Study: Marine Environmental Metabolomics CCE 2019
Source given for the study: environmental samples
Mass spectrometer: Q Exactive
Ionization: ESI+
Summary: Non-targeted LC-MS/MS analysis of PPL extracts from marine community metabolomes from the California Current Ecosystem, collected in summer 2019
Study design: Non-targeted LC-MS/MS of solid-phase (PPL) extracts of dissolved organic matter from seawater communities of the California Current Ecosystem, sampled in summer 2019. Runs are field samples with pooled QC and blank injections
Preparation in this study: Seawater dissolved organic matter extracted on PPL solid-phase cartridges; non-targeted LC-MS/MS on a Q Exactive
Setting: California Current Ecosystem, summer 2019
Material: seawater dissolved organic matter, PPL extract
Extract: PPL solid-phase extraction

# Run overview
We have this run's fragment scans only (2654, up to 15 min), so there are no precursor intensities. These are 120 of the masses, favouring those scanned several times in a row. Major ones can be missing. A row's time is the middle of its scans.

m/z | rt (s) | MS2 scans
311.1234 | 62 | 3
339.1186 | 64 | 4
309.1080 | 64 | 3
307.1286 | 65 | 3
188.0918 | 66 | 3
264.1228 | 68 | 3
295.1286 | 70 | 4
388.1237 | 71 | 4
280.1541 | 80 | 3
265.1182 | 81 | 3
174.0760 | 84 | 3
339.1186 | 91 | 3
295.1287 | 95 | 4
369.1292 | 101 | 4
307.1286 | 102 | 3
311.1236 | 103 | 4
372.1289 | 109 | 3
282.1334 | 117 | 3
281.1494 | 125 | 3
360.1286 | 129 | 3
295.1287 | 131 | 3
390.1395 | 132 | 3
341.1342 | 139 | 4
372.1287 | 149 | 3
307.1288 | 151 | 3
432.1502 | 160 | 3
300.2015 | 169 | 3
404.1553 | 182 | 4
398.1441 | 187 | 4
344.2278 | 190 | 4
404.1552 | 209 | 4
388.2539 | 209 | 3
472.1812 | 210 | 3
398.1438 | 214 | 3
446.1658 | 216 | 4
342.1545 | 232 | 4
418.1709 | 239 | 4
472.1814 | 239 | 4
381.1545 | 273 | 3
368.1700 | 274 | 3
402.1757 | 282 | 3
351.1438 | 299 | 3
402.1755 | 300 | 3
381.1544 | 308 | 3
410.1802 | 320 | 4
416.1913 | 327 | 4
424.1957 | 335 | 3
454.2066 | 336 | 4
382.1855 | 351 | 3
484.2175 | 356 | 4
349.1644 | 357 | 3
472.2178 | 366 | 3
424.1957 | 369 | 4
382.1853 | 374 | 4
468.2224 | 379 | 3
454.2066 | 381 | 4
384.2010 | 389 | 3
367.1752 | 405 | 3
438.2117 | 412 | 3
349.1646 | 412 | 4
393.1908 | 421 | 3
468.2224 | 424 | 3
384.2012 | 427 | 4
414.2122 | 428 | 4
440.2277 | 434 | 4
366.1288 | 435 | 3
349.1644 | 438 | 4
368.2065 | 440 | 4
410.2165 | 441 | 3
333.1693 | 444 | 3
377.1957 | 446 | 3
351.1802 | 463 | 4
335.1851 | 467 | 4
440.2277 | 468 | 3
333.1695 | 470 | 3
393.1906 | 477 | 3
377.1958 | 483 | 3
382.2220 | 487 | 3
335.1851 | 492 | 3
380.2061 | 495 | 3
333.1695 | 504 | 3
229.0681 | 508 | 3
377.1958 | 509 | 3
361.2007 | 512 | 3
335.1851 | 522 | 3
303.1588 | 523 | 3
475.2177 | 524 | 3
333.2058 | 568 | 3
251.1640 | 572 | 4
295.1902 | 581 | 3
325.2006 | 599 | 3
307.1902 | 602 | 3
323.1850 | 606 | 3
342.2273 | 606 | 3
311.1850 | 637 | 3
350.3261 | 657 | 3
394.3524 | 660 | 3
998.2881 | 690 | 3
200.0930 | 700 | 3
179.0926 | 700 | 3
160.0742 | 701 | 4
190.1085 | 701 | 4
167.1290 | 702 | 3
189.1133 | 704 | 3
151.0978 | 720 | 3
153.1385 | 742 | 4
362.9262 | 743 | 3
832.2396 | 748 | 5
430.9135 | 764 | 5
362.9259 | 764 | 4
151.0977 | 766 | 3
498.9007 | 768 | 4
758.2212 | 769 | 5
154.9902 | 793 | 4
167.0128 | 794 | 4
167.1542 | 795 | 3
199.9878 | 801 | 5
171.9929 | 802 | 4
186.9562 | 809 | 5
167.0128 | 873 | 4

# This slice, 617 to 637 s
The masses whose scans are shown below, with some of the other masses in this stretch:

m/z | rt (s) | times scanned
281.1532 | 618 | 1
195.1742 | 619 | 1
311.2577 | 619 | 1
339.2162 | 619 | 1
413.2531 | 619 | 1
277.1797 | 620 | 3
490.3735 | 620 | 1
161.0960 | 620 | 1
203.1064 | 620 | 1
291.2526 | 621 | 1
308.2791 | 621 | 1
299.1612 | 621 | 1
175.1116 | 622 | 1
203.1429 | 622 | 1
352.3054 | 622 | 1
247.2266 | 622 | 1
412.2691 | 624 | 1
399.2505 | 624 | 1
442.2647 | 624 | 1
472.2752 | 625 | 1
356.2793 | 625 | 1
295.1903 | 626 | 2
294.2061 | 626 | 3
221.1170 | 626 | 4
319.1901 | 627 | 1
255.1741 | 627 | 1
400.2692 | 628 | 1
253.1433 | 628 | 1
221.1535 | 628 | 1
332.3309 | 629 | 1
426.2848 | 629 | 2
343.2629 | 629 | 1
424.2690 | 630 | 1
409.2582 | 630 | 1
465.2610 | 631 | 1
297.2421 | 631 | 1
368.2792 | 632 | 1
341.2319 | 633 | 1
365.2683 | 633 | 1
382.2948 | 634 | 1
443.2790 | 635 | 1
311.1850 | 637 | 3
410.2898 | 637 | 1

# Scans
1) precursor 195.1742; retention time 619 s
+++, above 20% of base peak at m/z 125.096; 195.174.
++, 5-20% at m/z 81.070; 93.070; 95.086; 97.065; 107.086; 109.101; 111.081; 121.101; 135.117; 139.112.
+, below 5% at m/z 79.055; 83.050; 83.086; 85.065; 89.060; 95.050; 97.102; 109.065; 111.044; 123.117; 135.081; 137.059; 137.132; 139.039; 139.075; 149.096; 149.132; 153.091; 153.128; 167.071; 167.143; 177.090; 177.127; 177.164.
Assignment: Likely formula C13H22O ([M+H]+, ion C13H23O+).
Annotated peaks: 195.174 = C13H23O+ precursor; 177.164 = C13H21+ loss of H2O; 167.143 = C11H19O+ loss of C2H4; 153.128 = C10H17O+ loss of C3H6; 149.132 = C11H17+ loss of C2H6O; 139.112 = C9H15O+ loss of C4H8; 137.132 = C10H17+ loss of C3H6O; 135.117 = C10H15+ loss of C3H8O; 125.096 = C8H13O+ loss of C5H10; 123.117 = C9H15+ loss of C4H8O; 121.101 = C9H13+ loss of C4H10O; 111.081 = C7H11O+ loss of C6H12; 109.101 = C8H13+ loss of C5H10O; 109.065 = C7H9O+ loss of C6H14; 107.086 = C8H11+ loss of C5H12O; 97.102 = C7H13+ loss of C6H10O; 97.065 = C6H9O+ loss of C7H14; 95.086 = C7H11+ loss of C6H12O; 95.050 = C6H7O+ loss of C7H16; 93.070 = C7H9+ loss of C6H14O; 85.065 = C5H9O+ loss of C8H14; 83.086 = C6H11+ loss of C7H12O; 83.050 = C5H7O+ loss of C8H16; 81.070 = C6H9+ loss of C7H14O; 79.055 = C6H7+ loss of C7H16O

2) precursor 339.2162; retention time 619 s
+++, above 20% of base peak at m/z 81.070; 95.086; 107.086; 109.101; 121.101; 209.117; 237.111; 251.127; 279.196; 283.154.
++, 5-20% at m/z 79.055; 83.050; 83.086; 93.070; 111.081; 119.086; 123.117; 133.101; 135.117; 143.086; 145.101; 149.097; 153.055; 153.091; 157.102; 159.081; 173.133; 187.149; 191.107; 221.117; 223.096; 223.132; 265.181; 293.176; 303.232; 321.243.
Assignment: Likely formula C19H30O5 ([M+H]+, ion C19H31O5+).
Annotated peaks: 293.176 = C17H25O4+ loss of C2H6O; 279.196 = C17H27O3+ loss of C2H4O2; 265.181 = C16H25O3+ loss of C3H6O2; 251.127 = C14H19O4+ loss of C5H12O; 223.096 = C12H15O4+ loss of C7H16O; 221.117 = C13H17O3+ loss of C6H14O2; 209.117 = C12H17O3+ loss of C7H14O2; 191.107 = C12H15O2+ loss of C7H16O3; 187.149 = C14H19+ loss of C5H12O5; 173.133 = C13H17+ loss of C6H14O5; 159.081 = C11H11O+; 157.102 = C12H13+; 153.091 = C9H13O2+ loss of C10H18O3; 153.055 = C8H9O3+ loss of C11H22O2; 149.097 = C10H13O+ loss of C9H18O4; 145.101 = C11H13+ loss of C8H18O5; 143.086 = C11H11+; 135.117 = C10H15+; 133.101 = C10H13+; 123.117 = C9H15+; 121.101 = C9H13+; 119.086 = C9H11+; 111.081 = C7H11O+; 109.101 = C8H13+; 107.086 = C8H11+; 95.086 = C7H11+; 93.070 = C7H9+; 83.086 = C6H11+; 83.050 = C5H7O+; 81.070 = C6H9+; 79.055 = C6H7+

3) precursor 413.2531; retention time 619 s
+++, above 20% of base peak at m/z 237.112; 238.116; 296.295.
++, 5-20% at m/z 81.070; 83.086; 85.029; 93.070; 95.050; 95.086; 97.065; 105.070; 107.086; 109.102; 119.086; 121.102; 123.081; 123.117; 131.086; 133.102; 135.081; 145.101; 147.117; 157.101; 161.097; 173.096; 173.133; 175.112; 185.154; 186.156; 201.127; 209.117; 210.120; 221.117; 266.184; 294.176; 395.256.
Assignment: Low-mass fragments fit 173.133 C13H17+, 173.096 C12H13O+, 157.101 C12H13+, 147.117 C11H15+, 145.101 C11H13+, 135.081 C9H11O+, 133.102 C10H13+, 131.086 C10H11+, 123.117 C9H15+, 123.081 C8H11O+, 121.102 C9H13+, 119.086 C9H11+, 109.102 C8H13+, 107.086 C8H11+, 105.070 C8H9+, 97.065 C6H9O+, 95.086 C7H11+, 95.050 C6H7O+, 93.070 C7H9+, 85.029 C4H5O2+, 83.086 C6H11+, 81.070 C6H9+.

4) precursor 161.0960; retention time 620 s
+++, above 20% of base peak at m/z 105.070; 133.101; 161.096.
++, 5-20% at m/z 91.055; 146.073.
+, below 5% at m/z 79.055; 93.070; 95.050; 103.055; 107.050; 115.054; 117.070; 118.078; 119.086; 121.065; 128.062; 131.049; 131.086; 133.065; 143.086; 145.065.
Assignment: Level 3: related to the [M+H]+ ion of 4-Phenyl-3-buten-2-one, CC(=O)C=Cc1ccccc1, with +CH2 (+14.0157 Da). (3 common, 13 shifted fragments) That gives C11H12O ([M+H]+). Reads as one more CH2 (methylated form or homolog). The link is tentative.
Annotated peaks: 161.096 = C11H13O+ precursor; 146.073 = C10H10O+•; 145.065 = C10H9O+ loss of CH4; 143.086 = C11H11+ loss of H2O; 133.101 = C10H13+ loss of CO; 131.086 = C10H11+ loss of CH2O; 131.049 = C9H7O+ loss of C2H6; 121.065 = C8H9O+ loss of C3H4; 119.086 = C9H11+ loss of C2H2O; 117.070 = C9H9+ loss of C2H4O; 115.054 = C9H7+ loss of C2H6O; 107.050 = C7H7O+ loss of C4H6; 105.070 = C8H9+ loss of C3H4O; 103.055 = C8H7+ loss of C3H6O; 95.050 = C6H7O+ loss of C5H6; 93.070 = C7H9+ loss of C4H4O; 91.055 = C7H7+ loss of C4H6O; 79.055 = C6H7+ loss of C5H6O

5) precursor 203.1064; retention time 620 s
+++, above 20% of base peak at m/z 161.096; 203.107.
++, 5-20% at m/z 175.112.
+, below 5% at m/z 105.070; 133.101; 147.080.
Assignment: Ion formula C13H15O2+; adduct and structure open.
Annotated peaks: 203.107 = C13H15O2+ precursor; 175.112 = C12H15O+ loss of CO; 161.096 = C11H13O+ loss of C2H2O; 133.101 = C10H13+ loss of C3H2O2; 105.070 = C8H9+ loss of C5H6O2

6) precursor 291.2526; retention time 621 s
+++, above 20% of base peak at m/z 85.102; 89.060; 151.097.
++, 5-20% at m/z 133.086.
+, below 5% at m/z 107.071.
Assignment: Ion formula C16H35O4+; adduct and structure open. Class: Organooxygen compounds.
Annotated peaks: 151.097 = C6H15O4+ loss of C10H20; 107.071 = C4H11O3+ loss of C12H24O; 85.102 = C6H13+

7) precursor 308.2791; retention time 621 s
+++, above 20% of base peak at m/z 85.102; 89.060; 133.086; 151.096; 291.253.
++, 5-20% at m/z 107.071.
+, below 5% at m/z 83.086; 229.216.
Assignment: Tentatively 2-[2-(2-decoxyethoxy)ethoxy]ethanol, CCCCCCCCCCOCCOCCOCCO or a related isomer (C16H34O4, [M+NH4]+). Class: Organooxygen compounds.
Annotated peaks: 291.253 = C16H35O4+ loss of NH3; 151.096 = C6H15O4+ loss of C10H23N; 107.071 = C4H11O3+; 85.102 = C6H13+

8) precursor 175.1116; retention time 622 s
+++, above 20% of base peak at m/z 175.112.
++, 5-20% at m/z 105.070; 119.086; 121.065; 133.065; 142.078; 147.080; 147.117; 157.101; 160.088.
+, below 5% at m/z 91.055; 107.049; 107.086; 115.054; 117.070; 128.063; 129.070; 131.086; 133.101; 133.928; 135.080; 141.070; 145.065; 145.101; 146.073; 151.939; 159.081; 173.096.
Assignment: Ion formula C12H15O+; adduct and structure open.
Annotated peaks: 175.112 = C12H15O+ precursor; 160.088 = C11H12O+•; 157.101 = C12H13+ loss of H2O; 147.117 = C11H15+ loss of CO; 147.080 = C10H11O+ loss of C2H4; 146.073 = C10H10O+•; 145.101 = C11H13+ loss of CH2O; 145.065 = C10H9O+ loss of C2H6; 142.078 = C11H10+•; 141.070 = C11H9+; 135.080 = C9H11O+ loss of C3H4; 133.101 = C10H13+ loss of C2H2O; 133.065 = C9H9O+ loss of C3H6; 131.086 = C10H11+ loss of C2H4O; 129.070 = C10H9+ loss of C2H6O; 121.065 = C8H9O+ loss of C4H6; 119.086 = C9H11+ loss of C3H4O; 115.054 = C9H7+ loss of C3H8O; 107.086 = C8H11+ loss of C4H4O; 105.070 = C8H9+ loss of C4H6O; 91.055 = C7H7+ loss of C5H8O

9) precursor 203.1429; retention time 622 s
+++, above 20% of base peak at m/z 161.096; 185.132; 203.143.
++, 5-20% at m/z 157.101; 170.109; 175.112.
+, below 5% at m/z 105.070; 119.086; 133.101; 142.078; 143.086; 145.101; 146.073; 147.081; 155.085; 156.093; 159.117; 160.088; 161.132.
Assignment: Ion formula C14H19O+; adduct and structure open.
Annotated peaks: 203.143 = C14H19O+ precursor; 185.132 = C14H17+ loss of H2O; 175.112 = C12H15O+ loss of C2H4; 170.109 = C13H14+•; 161.132 = C12H17+ loss of C2H2O; 161.096 = C11H13O+ loss of C3H6; 157.101 = C12H13+ loss of C2H6O; 133.101 = C10H13+ loss of C4H6O; 119.086 = C9H11+ loss of C5H8O; 105.070 = C8H9+ loss of C6H10O

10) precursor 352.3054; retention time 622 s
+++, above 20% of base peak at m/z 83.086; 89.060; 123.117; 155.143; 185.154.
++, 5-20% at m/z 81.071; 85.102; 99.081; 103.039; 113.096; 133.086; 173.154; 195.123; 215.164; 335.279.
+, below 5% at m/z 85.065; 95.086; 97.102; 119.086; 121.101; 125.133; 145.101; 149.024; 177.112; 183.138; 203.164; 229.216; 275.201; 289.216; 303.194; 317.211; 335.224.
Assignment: Likely formula C18H38O5 ([M+NH4]+, ion C18H42NO5+). Class: Organooxygen compounds.
Candidates for C18H38O5 [M+NH4]+, with the chance of each: 2-[2-[2-(2-decoxyethoxy)ethoxy]ethoxy]ethanol, CCCCCCCCCCOCCOCCOCCOCCO, p=0.10; something else, p=0.90
Annotated peaks: 195.123 = C8H19O5+ loss of C10H23N; 185.154 = C11H21O2+; 173.154 = C10H21O2+; 155.143 = C10H19O+; 123.117 = C9H15+; 113.096 = C7H13O+; 103.039 = C4H7O3+; 99.081 = C6H11O+; 95.086 = C7H11+; 85.102 = C6H13+; 83.086 = C6H11+; 81.071 = C6H9+

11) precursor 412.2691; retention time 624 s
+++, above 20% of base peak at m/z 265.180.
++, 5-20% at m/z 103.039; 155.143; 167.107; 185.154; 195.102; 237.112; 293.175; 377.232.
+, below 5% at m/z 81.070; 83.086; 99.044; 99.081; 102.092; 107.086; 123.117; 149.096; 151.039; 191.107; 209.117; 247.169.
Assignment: Ion formula C22H38NO6+; adduct and structure open.
Annotated peaks: 377.232 = C22H33O5+ loss of H2O + NH3; 293.175 = C17H25O4+ loss of C5H13NO2; 265.180 = C16H25O3+ loss of C6H13NO3; 237.112 = C13H17O4+ loss of C9H21NO2; 195.102 = C11H15O3+; 185.154 = C11H21O2+; 167.107 = C10H15O2+; 155.143 = C10H19O+; 123.117 = C9H15+; 103.039 = C4H7O3+

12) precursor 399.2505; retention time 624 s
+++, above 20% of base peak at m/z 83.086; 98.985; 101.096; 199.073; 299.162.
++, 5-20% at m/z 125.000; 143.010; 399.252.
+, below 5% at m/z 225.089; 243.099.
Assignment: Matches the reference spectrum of Tri(butoxyethyl)phosphate. Formula C18H39O7P, ion [M+H]+, structure C(CC)COCCOP(=O)(OCCOCCCC)OCCOCCCC. No standard was run, so an isomer is possible. Belongs to Organic phosphoric acids and derivatives.
Annotated peaks: 399.252 = C18H40O7P+ precursor; 299.162 = C12H28O6P+ (piece *OP(=O)(OCCOCCCC)OCCOCCCC); 243.099 = C8H20O6P+ loss of C10H20O; 225.089 = C8H18O5P+ loss of C10H22O2; 199.073 = C6H16O5P+; 143.010 = C2H8O5P+; 125.000 = C2H6O4P+; 101.096 = C6H13O+ (piece *CCOCCCC); 98.985 = H4O4P+; 83.086 = C6H11+

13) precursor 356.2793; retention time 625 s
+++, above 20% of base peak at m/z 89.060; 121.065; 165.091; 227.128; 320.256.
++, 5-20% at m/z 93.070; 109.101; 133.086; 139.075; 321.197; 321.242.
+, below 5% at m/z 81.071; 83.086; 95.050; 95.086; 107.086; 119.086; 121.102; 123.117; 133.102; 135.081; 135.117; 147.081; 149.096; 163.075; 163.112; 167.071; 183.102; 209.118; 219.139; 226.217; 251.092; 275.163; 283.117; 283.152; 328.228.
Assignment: Likely formula C20H34O4 ([M+NH4]+, ion C20H38NO4+). Class: Benzene and substituted derivatives.
Candidates for C20H34O4 [M+NH4]+, with the chance of each: CC(C)(C)CC(C)(C)c1ccc(OCCOCCOCCO)cc1, p=0.49; something else, p=0.51
Annotated peaks: 321.242 = C20H33O3+ loss of H2O + NH3; 227.128 = C12H19O4+ loss of C8H19N; 226.217 = C14H28NO+ loss of C6H10O3; 165.091 = C10H13O2+; 139.075 = C8H11O2+; 121.065 = C8H9O+; 109.101 = C8H13+; 95.086 = C7H11+; 95.050 = C6H7O+; 93.070 = C7H9+

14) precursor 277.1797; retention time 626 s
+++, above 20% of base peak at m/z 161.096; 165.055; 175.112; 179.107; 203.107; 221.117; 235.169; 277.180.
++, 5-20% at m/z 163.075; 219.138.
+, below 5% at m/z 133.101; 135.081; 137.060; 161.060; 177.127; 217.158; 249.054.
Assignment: Ion formula C17H25O3+; adduct and structure open.
Annotated peaks: 277.180 = C17H25O3+ precursor; 235.169 = C15H23O2+ loss of C2H2O; 221.117 = C13H17O3+ loss of C4H8; 219.138 = C14H19O2+ loss of C3H6O; 203.107 = C13H15O2+ loss of C4H10O; 179.107 = C11H15O2+ loss of C6H10O; 175.112 = C12H15O+ loss of C5H10O2; 165.055 = C9H9O3+ loss of C8H16; 163.075 = C10H11O2+ loss of C7H14O; 161.096 = C11H13O+ loss of C6H12O2

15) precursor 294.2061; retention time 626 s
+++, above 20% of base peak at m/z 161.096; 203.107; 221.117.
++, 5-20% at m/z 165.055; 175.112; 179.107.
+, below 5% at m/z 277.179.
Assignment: Ion formula C17H28NO3+; adduct and structure open. Class: Benzene and substituted derivatives.
Annotated peaks: 221.117 = C13H17O3+ loss of C4H11N; 179.107 = C11H15O2+ loss of C6H13NO; 175.112 = C12H15O+ loss of C5H13NO2; 165.055 = C9H9O3+ loss of C8H19N; 161.096 = C11H13O+ loss of C6H15NO2

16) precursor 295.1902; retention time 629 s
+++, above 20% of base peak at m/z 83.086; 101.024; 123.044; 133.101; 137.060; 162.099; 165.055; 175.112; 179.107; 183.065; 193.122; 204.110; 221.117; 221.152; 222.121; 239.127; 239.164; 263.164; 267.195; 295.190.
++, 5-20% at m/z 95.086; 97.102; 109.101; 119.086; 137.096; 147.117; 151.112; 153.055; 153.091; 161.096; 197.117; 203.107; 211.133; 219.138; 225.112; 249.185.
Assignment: Ion formula C17H27O4+; adduct and structure open.
Annotated peaks: 295.190 = C17H27O4+ precursor; 267.195 = C16H27O3+ loss of CO; 263.164 = C16H23O3+ loss of CH4O; 249.185 = C16H25O2+ loss of CH2O2; 239.164 = C14H23O3+ loss of C3H4O; 239.127 = C13H19O4+ loss of C4H8; 225.112 = C12H17O4+ loss of C5H10; 221.117 = C13H17O3+ loss of C4H10O; 219.138 = C14H19O2+ loss of C3H8O2; 211.133 = C12H19O3+ loss of C5H8O; 197.117 = C11H17O3+ loss of C6H10O; 193.122 = C12H17O2+ loss of C5H10O2; 183.065 = C9H11O4+ loss of C8H16; 179.107 = C11H15O2+ loss of C6H12O2; 175.112 = C12H15O+ loss of C5H12O3; 165.055 = C9H9O3+ loss of C8H18O; 161.096 = C11H13O+ loss of C6H14O3; 153.091 = C9H13O2+ loss of C8H14O2; 153.055 = C8H9O3+ loss of C9H18O; 151.112 = C10H15O+ loss of C7H12O3; 147.117 = C11H15+ loss of C6H12O4; 137.096 = C9H13O+ loss of C8H14O3; 137.060 = C8H9O2+ loss of C9H18O2; 133.101 = C10H13+ loss of C7H14O4; 123.044 = C7H7O2+ loss of C10H20O2; 119.086 = C9H11+ loss of C8H16O4; 109.101 = C8H13+ loss of C9H14O4; 101.024 = C4H5O3+ loss of C13H22O; 97.102 = C7H13+ loss of C10H14O4; 95.086 = C7H11+; 83.086 = C6H11+

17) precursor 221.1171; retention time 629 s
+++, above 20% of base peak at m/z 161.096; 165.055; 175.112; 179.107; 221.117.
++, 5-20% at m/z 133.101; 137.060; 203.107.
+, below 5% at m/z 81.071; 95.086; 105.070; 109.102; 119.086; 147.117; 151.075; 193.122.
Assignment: Ion formula C13H17O3+; adduct and structure open.
Annotated peaks: 221.117 = C13H17O3+ precursor; 203.107 = C13H15O2+ loss of H2O; 193.122 = C12H17O2+ loss of CO; 179.107 = C11H15O2+ loss of C2H2O; 175.112 = C12H15O+ loss of CH2O2; 165.055 = C9H9O3+ loss of C4H8; 161.096 = C11H13O+ loss of C2H4O2; 137.060 = C8H9O2+ loss of C5H8O; 133.101 = C10H13+ loss of C3H4O3; 95.086 = C7H11+ loss of C6H6O3

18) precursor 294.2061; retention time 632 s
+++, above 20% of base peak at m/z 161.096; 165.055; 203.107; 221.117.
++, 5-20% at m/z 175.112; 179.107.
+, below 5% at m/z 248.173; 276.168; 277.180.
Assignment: Ion formula C17H28NO3+; adduct and structure open. Class: Benzene and substituted derivatives.
Annotated peaks: 221.117 = C13H17O3+ loss of C4H11N; 179.107 = C11H15O2+ loss of C6H13NO; 175.112 = C12H15O+ loss of C5H13NO2; 165.055 = C9H9O3+ loss of C8H19N; 161.096 = C11H13O+ loss of C6H15NO2

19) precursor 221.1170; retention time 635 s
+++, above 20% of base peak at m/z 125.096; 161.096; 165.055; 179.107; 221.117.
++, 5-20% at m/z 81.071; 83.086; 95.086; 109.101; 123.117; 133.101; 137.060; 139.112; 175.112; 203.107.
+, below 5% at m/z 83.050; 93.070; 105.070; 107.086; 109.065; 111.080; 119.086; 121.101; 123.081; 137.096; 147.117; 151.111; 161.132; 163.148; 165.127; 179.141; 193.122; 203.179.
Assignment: Ion formula C13H17O3+; adduct and structure open.
Annotated peaks: 221.117 = C13H17O3+ precursor; 203.107 = C13H15O2+ loss of H2O; 179.107 = C11H15O2+ loss of C2H2O; 175.112 = C12H15O+ loss of CH2O2; 165.127 = C11H17O+ loss of C2O2; 165.055 = C9H9O3+ loss of C4H8; 161.096 = C11H13O+ loss of C2H4O2; 151.111 = C10H15O+ loss of C3H2O2; 139.112 = C9H15O+ loss of C4H2O2; 137.060 = C8H9O2+ loss of C5H8O; 133.101 = C10H13+ loss of C3H4O3; 125.096 = C8H13O+ loss of C5H4O2; 123.117 = C9H15+ loss of C4H2O3; 121.101 = C9H13+ loss of C4H4O3; 109.101 = C8H13+ loss of C5H4O3; 107.086 = C8H11+ loss of C5H6O3; 95.086 = C7H11+ loss of C6H6O3; 83.086 = C6H11+ loss of C7H6O3; 81.071 = C6H9+ loss of C7H8O3

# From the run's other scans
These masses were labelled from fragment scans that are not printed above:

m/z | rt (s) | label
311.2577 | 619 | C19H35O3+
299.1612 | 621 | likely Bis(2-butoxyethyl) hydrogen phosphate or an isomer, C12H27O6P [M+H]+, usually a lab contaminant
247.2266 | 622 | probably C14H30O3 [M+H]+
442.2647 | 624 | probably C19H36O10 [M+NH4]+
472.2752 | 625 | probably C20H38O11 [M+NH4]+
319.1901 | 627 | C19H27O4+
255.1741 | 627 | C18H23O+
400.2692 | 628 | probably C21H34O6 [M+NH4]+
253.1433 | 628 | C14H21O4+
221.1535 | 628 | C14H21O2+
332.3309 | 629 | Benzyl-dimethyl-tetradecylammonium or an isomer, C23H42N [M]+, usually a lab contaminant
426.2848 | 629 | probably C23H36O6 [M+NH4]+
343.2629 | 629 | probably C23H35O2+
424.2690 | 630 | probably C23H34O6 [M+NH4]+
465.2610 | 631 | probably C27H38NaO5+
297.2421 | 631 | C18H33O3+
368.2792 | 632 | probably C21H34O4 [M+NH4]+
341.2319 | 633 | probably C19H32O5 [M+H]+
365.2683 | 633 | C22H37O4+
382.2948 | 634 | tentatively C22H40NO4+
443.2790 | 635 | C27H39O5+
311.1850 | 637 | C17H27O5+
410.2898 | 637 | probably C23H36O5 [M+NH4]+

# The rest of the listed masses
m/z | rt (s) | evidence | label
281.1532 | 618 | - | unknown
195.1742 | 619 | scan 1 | probably C13H22O [M+H]+
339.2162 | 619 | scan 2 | probably C19H30O5 [M+H]+
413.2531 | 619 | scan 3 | unknown
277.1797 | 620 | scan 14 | C17H25O3+
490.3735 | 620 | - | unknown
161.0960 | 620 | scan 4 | probably C11H12O [M+H]+
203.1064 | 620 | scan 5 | C13H15O2+
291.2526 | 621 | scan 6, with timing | probably [M+H]+ of the molecule that gives 308.2791 (tentatively 2-[2-(2-decoxyethoxy)ethoxy]ethanol or an isomer), usually a lab contaminant
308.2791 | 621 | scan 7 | tentatively 2-[2-(2-decoxyethoxy)ethoxy]ethanol or an isomer, C16H34O4 [M+NH4]+, usually a lab contaminant
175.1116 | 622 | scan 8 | C12H15O+
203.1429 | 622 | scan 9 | C14H19O+
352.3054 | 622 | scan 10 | probably C18H38O5 [M+NH4]+
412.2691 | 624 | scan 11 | C22H38NO6+
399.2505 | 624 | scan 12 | putatively Tri(butoxyethyl)phosphate, C18H39O7P [M+H]+, usually a lab contaminant
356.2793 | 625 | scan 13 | probably C20H34O4 [M+NH4]+
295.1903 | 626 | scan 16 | C17H27O4+
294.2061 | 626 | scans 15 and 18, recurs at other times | C17H28NO3+ (perhaps background, or a peak's tail)
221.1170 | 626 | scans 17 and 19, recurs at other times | C13H17O3+ (perhaps background, or a peak's tail)
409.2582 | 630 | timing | probably [M+H]+ of the molecule that gives 426.2848 (C23H36O6)

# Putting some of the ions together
- At 621 s, 2 masses probably come from one molecule, tentatively 2-[2-(2-decoxyethoxy)ethoxy]ethanol or an isomer (C16H34O4), usually a lab contaminant: 308.2791 [M+NH4]+ and 291.2526 [M+H]+.
- At 629 s, 2 masses probably come from one molecule, C23H36O6: 426.2848 [M+NH4]+ and 409.2582 [M+H]+.